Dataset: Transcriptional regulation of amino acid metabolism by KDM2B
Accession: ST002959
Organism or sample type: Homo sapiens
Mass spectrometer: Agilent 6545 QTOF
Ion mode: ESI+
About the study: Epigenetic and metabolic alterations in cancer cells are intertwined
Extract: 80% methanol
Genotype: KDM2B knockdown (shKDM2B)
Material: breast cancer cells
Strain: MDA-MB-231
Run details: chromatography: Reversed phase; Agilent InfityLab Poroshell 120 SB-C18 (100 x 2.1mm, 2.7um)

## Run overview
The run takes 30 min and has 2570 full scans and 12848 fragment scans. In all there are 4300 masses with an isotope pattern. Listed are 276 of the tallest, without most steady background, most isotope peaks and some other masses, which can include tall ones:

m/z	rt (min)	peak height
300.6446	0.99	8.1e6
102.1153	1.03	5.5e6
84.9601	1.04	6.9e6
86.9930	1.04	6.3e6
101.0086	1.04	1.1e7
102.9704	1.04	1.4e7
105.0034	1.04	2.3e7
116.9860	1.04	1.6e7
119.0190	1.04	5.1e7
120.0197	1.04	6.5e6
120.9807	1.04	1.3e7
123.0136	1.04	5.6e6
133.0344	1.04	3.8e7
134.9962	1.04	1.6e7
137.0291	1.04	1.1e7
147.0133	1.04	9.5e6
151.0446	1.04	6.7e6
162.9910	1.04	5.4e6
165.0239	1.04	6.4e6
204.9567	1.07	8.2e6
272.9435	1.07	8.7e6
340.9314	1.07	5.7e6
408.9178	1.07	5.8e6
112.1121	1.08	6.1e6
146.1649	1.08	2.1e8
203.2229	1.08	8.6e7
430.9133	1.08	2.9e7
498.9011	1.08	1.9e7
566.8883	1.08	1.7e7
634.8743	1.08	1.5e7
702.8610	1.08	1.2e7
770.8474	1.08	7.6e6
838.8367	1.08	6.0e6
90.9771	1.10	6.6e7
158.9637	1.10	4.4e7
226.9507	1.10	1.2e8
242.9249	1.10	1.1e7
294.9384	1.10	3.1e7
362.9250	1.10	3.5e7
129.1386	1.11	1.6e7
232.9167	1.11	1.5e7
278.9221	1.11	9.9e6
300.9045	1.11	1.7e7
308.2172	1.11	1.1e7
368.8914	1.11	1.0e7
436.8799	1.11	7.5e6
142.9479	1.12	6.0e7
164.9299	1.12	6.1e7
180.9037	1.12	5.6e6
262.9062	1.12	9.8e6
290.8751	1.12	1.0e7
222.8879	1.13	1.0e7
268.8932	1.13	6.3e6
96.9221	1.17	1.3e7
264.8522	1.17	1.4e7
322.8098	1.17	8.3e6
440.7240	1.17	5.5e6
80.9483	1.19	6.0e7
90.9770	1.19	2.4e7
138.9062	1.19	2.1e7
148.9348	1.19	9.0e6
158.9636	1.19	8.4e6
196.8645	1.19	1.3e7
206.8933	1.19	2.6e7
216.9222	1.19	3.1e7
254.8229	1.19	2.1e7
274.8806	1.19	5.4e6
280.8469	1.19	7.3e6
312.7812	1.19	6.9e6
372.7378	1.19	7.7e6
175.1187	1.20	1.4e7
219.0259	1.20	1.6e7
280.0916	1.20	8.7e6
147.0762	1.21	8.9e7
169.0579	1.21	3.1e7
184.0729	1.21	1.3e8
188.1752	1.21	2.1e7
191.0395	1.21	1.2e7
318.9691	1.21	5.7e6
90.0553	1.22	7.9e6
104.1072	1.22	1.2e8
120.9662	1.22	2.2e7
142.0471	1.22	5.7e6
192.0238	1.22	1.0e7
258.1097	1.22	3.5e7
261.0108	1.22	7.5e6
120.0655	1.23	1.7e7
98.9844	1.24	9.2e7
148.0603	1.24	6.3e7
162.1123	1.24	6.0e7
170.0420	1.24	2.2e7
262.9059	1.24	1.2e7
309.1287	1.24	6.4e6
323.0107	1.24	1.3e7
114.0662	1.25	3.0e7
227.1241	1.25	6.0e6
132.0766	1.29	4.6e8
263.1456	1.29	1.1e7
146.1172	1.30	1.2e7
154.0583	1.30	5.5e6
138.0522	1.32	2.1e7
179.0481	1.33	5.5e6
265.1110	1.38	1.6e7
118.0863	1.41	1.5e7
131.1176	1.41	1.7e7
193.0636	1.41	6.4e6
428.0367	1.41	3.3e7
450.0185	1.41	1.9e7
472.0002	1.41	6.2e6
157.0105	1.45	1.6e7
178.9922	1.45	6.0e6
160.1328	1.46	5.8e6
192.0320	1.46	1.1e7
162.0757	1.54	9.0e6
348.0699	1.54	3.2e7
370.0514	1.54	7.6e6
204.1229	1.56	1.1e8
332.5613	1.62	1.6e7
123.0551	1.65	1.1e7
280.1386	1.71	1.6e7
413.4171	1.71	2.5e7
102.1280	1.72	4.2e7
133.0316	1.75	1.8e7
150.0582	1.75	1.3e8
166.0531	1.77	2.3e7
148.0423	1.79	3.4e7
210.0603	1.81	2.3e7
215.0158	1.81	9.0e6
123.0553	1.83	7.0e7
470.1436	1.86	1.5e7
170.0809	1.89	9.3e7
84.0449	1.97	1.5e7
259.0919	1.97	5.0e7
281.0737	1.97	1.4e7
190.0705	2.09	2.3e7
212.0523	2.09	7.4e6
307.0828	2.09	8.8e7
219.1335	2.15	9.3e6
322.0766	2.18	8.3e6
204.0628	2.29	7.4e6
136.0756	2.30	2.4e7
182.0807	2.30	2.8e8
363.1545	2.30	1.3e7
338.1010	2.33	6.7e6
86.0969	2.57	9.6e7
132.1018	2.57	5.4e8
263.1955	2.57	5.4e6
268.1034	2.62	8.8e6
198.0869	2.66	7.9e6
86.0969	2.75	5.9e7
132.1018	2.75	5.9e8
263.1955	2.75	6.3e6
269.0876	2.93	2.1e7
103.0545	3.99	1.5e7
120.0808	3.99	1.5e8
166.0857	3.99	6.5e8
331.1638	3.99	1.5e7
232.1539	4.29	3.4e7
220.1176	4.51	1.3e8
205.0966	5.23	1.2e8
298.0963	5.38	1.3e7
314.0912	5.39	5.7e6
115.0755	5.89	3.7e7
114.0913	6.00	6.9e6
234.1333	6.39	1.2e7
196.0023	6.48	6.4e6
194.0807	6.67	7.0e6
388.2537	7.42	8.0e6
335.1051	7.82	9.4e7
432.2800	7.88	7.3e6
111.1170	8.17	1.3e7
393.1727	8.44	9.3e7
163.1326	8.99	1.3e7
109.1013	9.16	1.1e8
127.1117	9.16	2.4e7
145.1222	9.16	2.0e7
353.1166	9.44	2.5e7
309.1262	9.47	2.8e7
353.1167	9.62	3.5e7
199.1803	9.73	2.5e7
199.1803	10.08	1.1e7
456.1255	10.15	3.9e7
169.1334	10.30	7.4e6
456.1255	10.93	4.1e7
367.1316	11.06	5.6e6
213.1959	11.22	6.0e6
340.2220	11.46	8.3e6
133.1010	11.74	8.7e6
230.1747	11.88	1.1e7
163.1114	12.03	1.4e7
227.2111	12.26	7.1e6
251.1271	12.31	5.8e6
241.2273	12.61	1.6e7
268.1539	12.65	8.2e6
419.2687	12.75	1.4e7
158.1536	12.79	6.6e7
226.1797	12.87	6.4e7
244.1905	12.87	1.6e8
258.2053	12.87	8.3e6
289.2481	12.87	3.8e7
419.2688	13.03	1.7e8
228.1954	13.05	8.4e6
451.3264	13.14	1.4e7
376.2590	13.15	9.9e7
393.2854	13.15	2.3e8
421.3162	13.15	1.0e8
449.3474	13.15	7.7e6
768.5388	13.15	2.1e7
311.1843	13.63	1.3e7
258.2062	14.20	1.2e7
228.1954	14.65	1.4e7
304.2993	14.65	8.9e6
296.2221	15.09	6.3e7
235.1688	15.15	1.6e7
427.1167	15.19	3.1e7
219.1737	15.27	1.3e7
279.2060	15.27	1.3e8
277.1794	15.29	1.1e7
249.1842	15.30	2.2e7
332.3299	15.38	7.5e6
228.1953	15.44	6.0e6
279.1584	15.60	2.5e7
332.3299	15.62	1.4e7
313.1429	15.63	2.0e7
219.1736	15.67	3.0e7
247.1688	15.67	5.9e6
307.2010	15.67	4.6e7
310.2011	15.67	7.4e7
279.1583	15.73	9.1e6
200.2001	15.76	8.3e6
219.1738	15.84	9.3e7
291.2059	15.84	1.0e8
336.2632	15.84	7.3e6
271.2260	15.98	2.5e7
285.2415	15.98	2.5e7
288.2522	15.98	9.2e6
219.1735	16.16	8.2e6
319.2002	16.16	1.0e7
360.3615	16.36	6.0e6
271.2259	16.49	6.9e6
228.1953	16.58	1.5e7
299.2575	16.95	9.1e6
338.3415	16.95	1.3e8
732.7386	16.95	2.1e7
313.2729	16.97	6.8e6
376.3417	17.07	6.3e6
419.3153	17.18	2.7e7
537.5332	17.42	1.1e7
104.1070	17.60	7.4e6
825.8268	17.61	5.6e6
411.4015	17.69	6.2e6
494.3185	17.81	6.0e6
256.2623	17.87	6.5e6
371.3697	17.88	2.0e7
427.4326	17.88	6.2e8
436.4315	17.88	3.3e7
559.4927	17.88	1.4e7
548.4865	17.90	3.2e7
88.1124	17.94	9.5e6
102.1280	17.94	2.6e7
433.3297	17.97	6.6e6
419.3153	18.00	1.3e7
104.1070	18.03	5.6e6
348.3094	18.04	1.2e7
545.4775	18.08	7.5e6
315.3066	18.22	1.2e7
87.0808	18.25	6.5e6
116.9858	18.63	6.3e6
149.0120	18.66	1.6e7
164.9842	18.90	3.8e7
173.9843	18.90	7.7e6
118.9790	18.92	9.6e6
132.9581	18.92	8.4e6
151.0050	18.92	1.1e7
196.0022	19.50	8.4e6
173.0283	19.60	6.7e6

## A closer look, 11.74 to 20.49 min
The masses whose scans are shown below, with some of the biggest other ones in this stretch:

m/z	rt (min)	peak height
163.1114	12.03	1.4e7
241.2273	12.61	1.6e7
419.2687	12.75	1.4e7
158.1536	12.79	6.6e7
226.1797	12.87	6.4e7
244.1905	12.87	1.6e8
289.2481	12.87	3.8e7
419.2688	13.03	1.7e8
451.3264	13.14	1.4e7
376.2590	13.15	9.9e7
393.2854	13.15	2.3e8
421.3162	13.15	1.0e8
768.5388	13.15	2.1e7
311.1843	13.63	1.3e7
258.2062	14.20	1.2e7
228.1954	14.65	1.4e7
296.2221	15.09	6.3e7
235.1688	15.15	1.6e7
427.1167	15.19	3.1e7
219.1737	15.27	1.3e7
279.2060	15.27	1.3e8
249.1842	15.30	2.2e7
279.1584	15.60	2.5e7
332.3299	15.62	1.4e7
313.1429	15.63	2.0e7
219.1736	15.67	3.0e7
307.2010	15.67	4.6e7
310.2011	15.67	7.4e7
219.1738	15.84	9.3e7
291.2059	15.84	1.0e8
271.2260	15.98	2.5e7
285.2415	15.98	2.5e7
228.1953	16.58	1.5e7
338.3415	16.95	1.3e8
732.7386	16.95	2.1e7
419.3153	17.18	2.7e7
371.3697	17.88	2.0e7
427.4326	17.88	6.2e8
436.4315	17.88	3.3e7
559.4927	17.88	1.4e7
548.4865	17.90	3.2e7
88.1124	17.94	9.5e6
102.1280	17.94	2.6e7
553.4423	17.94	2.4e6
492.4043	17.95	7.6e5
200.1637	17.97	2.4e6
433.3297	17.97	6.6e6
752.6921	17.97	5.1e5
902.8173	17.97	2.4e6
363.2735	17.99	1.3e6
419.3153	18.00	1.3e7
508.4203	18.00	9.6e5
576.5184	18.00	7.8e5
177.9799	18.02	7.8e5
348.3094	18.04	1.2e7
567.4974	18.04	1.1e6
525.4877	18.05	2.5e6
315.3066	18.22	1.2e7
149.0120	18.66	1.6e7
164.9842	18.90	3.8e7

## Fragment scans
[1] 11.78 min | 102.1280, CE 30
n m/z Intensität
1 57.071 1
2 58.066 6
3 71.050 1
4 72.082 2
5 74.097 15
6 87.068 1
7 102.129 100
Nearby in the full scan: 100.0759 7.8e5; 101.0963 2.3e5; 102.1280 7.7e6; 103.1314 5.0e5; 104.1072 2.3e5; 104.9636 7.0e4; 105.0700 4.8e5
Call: [M+H]+ of C6H15N, probably Triethylamine, CCN(CC)CC. Likely class: Organonitrogen compounds.
Possible structures for C6H15N [M+H]+ (probability): Triethylamine, CCN(CC)CC 0.77; not listed 0.23
Peak assignments: 102.129 = C6H16N+ (precursor); 74.097 = C4H12N+ loss of C2H4; 72.082 = C4H10N+ loss of C2H6; 58.066 = C3H8N+ loss of C3H8; 57.071 = C4H9+ loss of C2H7N

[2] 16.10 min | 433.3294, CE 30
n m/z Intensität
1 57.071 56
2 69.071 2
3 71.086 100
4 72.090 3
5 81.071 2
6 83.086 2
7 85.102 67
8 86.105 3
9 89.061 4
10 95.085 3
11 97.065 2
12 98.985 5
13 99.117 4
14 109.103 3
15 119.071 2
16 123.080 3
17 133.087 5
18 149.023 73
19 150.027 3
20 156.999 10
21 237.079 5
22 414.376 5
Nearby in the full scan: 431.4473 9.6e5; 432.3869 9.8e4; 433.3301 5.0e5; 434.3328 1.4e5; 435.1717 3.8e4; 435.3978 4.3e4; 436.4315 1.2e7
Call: C27H45O4+; most likely C27H44O4 as [M+H]+. No structure assigned. Likely class: Benzene and substituted derivatives.
Possible structures for C27H44O4 [M+H]+ (probability): CC(C)CCCCCCCOC(=O)c1ccccc1C(=O)OCCCCCCC(C)C 0.14; 2-O-decyl 1-O-nonyl benzene-1,2-dicarboxylate, CCCCCCCCCCOC(=O)c1ccccc1C(=O)OCCCCCCCCC 0.09; not listed 0.77
Peak assignments: 149.023 = C8H5O3+; 99.117 = C7H15+; 85.102 = C6H13+; 71.086 = C5H11+; 57.071 = C4H9+

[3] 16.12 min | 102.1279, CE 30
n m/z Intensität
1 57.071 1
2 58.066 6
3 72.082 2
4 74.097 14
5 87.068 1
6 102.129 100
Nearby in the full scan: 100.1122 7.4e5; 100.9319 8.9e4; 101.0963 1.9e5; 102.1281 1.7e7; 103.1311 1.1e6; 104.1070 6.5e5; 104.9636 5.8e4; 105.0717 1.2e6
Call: [M+H]+ of C6H15N, probably Triethylamine, CCN(CC)CC. Likely class: Organonitrogen compounds.
Possible structures for C6H15N [M+H]+ (probability): Triethylamine, CCN(CC)CC 0.78; not listed 0.22
Peak assignments: 102.129 = C6H16N+ (precursor); 74.097 = C4H12N+ loss of C2H4; 72.082 = C4H10N+ loss of C2H6; 58.066 = C3H8N+ loss of C3H8; 57.071 = C4H9+ loss of C2H7N

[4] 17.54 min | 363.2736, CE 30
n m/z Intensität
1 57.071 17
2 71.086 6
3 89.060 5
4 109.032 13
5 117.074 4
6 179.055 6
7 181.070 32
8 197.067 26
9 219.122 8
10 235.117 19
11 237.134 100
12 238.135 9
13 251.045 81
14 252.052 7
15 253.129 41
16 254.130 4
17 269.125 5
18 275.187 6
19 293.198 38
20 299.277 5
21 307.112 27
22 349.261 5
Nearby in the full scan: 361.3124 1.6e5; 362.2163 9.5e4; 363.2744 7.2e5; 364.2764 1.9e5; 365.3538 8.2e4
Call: Best ion formula, uncertain: C18H36N4NaO2+. Another ion of the same compound would help confirm this. Some main peaks are unassigned, so the spectrum may be mixed.

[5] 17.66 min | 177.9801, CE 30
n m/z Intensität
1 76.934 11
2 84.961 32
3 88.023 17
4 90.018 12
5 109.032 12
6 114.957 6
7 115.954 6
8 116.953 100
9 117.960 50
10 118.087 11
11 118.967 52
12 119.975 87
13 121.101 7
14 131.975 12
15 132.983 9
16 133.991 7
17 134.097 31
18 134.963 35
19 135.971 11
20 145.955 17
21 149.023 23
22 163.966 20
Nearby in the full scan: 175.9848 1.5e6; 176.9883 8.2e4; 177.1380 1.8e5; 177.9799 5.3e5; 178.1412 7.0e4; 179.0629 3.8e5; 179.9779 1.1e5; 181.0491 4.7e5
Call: Likely inorganic or metal-containing ion.

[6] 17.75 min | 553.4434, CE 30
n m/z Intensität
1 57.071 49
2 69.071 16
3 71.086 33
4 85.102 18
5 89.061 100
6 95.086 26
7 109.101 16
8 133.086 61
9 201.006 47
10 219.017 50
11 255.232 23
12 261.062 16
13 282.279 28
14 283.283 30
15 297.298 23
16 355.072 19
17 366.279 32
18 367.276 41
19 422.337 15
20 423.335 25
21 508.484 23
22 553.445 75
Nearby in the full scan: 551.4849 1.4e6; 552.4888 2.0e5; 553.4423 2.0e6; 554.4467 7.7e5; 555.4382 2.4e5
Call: By mass alone: 133.086 C6H13O3+, 109.101 C8H13+, 95.086 C7H11+, 89.061 C4H9O2+, 85.102 C6H13+, 69.071 C5H9+. No formula scored well. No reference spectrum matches.

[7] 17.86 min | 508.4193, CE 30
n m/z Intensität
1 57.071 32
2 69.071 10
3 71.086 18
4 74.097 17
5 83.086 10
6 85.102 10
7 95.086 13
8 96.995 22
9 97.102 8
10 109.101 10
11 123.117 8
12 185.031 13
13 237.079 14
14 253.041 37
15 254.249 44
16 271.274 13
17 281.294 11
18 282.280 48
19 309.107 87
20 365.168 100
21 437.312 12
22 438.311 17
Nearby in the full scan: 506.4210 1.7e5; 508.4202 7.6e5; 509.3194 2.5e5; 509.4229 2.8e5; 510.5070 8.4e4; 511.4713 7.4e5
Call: Best ion formula, uncertain: C27H58NO7+. Another ion of the same compound would help confirm this. Some main peaks are unassigned, so the spectrum may be mixed.

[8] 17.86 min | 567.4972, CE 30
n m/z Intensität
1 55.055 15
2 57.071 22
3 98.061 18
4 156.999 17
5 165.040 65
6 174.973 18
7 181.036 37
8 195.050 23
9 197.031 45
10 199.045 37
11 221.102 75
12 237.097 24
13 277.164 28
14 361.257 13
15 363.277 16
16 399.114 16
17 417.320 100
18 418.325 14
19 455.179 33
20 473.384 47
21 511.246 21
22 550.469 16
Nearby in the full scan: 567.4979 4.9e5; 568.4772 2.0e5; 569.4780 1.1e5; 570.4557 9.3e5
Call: By mass alone: 98.061 C5H8NO+. No formula scored well. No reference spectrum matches.

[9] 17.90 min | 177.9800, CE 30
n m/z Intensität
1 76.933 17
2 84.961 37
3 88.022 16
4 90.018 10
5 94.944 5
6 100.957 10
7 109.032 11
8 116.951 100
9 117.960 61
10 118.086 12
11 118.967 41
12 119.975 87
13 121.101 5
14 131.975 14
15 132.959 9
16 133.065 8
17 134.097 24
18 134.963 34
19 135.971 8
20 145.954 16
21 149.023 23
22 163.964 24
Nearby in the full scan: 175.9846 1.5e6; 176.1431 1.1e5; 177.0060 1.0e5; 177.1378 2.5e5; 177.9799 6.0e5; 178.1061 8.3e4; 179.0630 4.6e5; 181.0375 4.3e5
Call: Likely inorganic or metal-containing ion.

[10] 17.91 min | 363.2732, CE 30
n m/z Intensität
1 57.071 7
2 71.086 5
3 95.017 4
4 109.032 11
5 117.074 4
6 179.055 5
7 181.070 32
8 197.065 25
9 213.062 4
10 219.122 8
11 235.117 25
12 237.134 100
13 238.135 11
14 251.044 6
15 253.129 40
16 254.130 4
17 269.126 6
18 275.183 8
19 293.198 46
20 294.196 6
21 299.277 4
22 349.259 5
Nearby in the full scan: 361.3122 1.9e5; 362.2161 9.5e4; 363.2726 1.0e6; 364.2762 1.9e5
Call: Best ion formula, uncertain: C18H36N4NaO2+. Another ion of the same compound would help confirm this.

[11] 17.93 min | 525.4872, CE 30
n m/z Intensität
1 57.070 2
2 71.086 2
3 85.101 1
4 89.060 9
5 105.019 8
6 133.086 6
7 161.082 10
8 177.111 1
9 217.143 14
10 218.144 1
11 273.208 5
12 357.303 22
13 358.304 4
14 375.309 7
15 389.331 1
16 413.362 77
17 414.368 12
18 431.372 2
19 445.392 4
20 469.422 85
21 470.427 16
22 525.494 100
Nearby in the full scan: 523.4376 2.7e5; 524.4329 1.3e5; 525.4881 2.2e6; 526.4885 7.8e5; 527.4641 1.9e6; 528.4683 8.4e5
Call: By mass alone: 161.082 C7H13O4+, 105.019 C3H5O4+, 89.060 C4H9O2+. No formula scored well. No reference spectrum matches.

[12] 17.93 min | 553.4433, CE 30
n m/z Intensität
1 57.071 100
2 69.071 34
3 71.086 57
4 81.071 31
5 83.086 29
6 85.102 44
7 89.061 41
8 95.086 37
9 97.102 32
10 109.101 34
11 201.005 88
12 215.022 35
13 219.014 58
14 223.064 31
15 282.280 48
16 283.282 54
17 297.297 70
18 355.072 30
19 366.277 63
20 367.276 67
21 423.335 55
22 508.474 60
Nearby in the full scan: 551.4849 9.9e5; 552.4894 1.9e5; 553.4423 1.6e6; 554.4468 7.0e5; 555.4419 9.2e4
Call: By mass alone: 109.101 C8H13+, 97.102 C7H13+, 95.086 C7H11+, 89.061 C4H9O2+, 85.102 C6H13+, 83.086 C6H11+, 81.071 C6H9+, 71.086 C5H11+, 69.071 C5H9+. No formula scored well. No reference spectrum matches.

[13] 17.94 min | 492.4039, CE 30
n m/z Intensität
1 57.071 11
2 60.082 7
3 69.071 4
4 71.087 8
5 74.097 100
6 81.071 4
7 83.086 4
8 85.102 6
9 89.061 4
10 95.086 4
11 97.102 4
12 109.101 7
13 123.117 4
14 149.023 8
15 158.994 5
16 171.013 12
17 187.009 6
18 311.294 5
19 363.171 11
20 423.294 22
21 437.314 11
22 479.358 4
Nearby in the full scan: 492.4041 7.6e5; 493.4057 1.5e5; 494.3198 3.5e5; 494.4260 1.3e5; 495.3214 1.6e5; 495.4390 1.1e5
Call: Best ion formula, uncertain: C30H54NO4+.
Peak assignments: 149.023 = C8H5O3+; 109.101 = C8H13+; 95.086 = C7H11+; 85.102 = C6H13+; 83.086 = C6H11+; 71.087 = C5H11+; 69.071 = C5H9+; 57.071 = C4H9+

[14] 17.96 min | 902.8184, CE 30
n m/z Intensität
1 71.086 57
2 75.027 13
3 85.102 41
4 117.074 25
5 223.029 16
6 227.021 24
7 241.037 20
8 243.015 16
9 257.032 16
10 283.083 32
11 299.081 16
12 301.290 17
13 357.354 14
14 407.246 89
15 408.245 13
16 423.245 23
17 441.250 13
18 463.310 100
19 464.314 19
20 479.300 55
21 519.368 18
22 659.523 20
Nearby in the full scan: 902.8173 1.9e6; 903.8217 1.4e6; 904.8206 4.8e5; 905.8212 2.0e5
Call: By mass alone: 85.102 C6H13+, 71.086 C5H11+. No formula scored well. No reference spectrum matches.

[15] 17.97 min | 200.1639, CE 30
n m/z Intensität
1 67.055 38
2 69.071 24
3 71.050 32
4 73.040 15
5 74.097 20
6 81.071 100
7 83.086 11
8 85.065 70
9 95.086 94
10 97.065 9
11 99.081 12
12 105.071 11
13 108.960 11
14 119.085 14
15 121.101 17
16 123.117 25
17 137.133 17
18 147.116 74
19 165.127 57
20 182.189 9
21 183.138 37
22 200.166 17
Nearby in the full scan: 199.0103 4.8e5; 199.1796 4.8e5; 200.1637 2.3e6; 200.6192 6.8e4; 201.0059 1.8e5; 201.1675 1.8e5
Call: Composition C11H22NO2+; not identified further.
Peak assignments: 200.166 = C11H22NO2+ (precursor); 183.138 = C11H19O2+ loss of NH3; 137.133 = C10H17+ loss of CH5NO2; 123.117 = C9H15+ loss of C2H7NO2; 121.101 = C9H13+; 119.085 = C9H11+; 105.071 = C8H9+; 99.081 = C6H11O+; 97.065 = C6H9O+; 95.086 = C7H11+; 85.065 = C5H9O+; 83.086 = C6H11+; 81.071 = C6H9+; 74.097 = C4H12N+; 71.050 = C4H7O+; 69.071 = C5H9+; 67.055 = C5H7+

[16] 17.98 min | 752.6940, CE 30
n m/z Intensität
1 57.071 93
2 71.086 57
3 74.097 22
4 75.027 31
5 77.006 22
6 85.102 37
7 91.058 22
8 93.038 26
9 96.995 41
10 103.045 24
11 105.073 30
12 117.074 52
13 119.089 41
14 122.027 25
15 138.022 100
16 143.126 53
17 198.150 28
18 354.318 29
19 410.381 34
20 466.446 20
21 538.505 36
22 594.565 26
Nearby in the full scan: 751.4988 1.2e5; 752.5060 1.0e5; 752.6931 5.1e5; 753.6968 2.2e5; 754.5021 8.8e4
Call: By mass alone: 85.102 C6H13+, 74.097 C4H12N+, 71.086 C5H11+. No formula scored well. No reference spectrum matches.

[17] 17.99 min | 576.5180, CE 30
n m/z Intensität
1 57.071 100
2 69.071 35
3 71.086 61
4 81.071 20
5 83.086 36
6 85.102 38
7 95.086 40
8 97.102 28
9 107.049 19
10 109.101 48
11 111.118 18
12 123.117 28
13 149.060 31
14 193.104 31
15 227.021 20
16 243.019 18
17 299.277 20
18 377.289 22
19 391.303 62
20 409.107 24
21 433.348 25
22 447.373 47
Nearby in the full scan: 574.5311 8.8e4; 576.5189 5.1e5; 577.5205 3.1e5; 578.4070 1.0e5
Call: By mass alone: 123.117 C9H15+, 111.118 C8H15+, 109.101 C8H13+, 107.049 C7H7O+, 97.102 C7H13+, 95.086 C7H11+, 85.102 C6H13+, 83.086 C6H11+, 81.071 C6H9+, 71.086 C5H11+, 69.071 C5H9+. No formula scored well. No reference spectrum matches.

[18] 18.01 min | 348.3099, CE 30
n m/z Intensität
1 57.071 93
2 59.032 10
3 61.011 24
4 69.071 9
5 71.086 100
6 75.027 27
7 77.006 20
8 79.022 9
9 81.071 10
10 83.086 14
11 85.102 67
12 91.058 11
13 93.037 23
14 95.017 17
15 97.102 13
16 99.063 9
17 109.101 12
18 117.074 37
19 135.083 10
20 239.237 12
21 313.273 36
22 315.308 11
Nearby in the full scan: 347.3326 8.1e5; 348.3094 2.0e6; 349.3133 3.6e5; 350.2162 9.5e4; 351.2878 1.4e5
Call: C19H42NO4+; most likely C19H38O4 as [M+NH4]+. No structure assigned.
Peak assignments: 239.237 = C16H31O+; 109.101 = C8H13+; 97.102 = C7H13+; 85.102 = C6H13+; 83.086 = C6H11+; 81.071 = C6H9+; 71.086 = C5H11+; 69.071 = C5H9+; 57.071 = C4H9+

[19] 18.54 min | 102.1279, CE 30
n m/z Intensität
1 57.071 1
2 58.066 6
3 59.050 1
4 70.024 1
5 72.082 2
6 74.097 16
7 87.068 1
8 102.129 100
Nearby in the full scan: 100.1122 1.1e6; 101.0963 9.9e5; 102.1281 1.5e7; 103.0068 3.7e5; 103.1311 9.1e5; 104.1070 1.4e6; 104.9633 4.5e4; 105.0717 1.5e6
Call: [M+H]+ of C6H15N, probably Triethylamine, CCN(CC)CC. Likely class: Organonitrogen compounds.
Possible structures for C6H15N [M+H]+ (probability): Triethylamine, CCN(CC)CC 0.77; not listed 0.23
Peak assignments: 102.129 = C6H16N+ (precursor); 74.097 = C4H12N+ loss of C2H4; 72.082 = C4H10N+ loss of C2H6; 58.066 = C3H8N+ loss of C3H8; 57.071 = C4H9+ loss of C2H7N

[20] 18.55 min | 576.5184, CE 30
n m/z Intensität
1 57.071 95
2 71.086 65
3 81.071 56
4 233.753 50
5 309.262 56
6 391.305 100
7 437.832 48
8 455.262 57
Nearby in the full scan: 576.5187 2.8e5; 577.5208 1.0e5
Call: Best ion formula, uncertain: C33H70NO6+.
Possible structures for C33H66O6 [M+NH4]+ (probability): CCCCCCCCCCCCCCC(CCCCCCCCCCCC)OC1OC(CO)C(O)C(O)C1O 0.16; 2-heptacosoxy-6-(hydroxymethyl)oxane-3,4,5-triol, CCCCCCCCCCCCCCCCCCCCCCCCCCCOC1OC(CO)C(O)C(O)C1O 0.04; not listed 0.80
Peak assignments: 391.305 = C21H43O6+; 81.071 = C6H9+; 71.086 = C5H11+; 57.071 = C4H9+

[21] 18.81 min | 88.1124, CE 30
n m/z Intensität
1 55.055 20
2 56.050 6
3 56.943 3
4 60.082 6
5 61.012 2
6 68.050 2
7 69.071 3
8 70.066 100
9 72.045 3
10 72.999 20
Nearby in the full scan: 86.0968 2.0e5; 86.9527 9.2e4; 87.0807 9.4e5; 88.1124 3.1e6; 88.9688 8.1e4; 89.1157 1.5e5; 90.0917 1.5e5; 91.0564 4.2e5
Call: No formula scored well. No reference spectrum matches.

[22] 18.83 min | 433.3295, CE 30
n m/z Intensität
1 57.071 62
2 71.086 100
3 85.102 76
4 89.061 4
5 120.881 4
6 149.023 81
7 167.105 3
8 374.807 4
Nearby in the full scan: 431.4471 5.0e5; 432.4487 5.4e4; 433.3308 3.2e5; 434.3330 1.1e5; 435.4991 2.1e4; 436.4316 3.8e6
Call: C27H45O4+; most likely C27H44O4 as [M+H]+. No structure assigned.
Possible structures for C27H44O4 [M+H]+ (probability): CC(C)CCCCCCCOC(=O)c1ccccc1C(=O)OCCCCCCC(C)C 0.14; 2-O-decyl 1-O-nonyl benzene-1,2-dicarboxylate, CCCCCCCCCCOC(=O)c1ccccc1C(=O)OCCCCCCCCC 0.09; not listed 0.77
Peak assignments: 149.023 = C8H5O3+; 85.102 = C6H13+; 71.086 = C5H11+; 57.071 = C4H9+

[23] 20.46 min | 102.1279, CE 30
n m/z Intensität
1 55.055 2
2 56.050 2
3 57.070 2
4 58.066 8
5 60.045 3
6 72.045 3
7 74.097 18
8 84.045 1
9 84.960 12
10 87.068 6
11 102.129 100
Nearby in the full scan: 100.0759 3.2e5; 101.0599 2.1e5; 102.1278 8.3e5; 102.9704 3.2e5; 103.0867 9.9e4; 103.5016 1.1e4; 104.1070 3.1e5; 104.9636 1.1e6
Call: Best ion formula, uncertain: C6H16N+.
Possible structures for C6H15N [M+H]+ (probability): Triethylamine, CCN(CC)CC 0.39; not listed 0.61
Peak assignments: 102.129 = C6H16N+ (precursor); 74.097 = C4H12N+ loss of C2H4; 58.066 = C3H8N+ loss of C3H8; 57.070 = C4H9+ loss of C2H7N; 55.055 = C4H7+

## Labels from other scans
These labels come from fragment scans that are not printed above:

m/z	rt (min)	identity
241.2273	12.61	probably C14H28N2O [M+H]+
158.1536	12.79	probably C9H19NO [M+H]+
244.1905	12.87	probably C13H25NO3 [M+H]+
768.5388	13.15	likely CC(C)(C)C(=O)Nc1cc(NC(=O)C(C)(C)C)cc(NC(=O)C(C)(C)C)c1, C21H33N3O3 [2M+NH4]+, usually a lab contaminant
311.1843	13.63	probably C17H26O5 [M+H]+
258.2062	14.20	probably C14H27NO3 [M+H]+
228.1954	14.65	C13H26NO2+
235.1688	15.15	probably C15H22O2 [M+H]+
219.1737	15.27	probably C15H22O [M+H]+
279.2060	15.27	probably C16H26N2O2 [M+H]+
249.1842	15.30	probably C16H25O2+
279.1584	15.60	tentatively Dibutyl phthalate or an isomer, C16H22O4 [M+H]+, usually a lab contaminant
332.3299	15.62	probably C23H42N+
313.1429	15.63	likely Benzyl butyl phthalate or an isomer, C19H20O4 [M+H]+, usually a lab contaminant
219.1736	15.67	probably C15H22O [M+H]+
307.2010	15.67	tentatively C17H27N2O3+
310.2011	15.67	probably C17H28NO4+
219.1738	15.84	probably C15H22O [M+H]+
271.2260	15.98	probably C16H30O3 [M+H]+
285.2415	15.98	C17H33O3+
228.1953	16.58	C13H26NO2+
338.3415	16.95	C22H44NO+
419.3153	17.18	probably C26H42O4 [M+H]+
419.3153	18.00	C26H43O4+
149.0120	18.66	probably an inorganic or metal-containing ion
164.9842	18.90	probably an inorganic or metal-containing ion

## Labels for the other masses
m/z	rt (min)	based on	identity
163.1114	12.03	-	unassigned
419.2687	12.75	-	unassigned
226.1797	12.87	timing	probably [M+H-H2O]+ of the molecule that gives 244.1905 (C13H25NO3)
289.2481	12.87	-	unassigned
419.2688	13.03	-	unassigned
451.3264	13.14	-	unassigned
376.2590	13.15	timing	probably [M+H]+ of the molecule that gives 768.5388 (C21H33N3O3), usually a lab contaminant
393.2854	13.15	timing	probably [M+NH4]+ of the molecule that gives 768.5388 (C21H33N3O3), usually a lab contaminant
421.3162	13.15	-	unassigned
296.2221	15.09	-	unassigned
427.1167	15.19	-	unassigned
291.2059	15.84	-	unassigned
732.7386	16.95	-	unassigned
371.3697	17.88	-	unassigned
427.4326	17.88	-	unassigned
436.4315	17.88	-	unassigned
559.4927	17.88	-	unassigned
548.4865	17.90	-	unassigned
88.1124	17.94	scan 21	unassigned
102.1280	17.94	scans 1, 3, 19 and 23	likely Triethylamine, C6H15N [M+H]+, usually a lab contaminant
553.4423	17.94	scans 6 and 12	unassigned
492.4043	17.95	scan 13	tentatively C30H54NO4+
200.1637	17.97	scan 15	C11H22NO2+
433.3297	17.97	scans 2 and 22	probably C27H44O4 [M+H]+
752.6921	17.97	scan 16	unassigned
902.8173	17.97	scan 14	unassigned
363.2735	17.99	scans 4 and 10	tentatively C18H36N4NaO2+ (the spectrum may be mixed)
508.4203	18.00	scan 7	tentatively C27H58NO7+ (the spectrum may be mixed)
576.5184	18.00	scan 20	tentatively C33H70NO6+
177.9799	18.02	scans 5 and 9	probably an inorganic or metal-containing ion
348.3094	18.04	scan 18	probably C19H38O4 [M+NH4]+
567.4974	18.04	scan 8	unassigned
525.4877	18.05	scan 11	unassigned
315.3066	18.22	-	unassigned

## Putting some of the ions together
- At 12.87 min, 2 masses probably come from one molecule, C13H25NO3: 244.1905 [M+H]+ and 226.1797 [M+H-H2O]+.
- At 13.15 min, 3 masses probably come from one molecule, likely CC(C)(C)C(=O)Nc1cc(NC(=O)C(C)(C)C)cc(NC(=O)C(C)(C)C)c1 (C21H33N3O3), usually a lab contaminant: 768.5388 [2M+NH4]+, 376.2590 [M+H]+ and 393.2854 [M+NH4]+.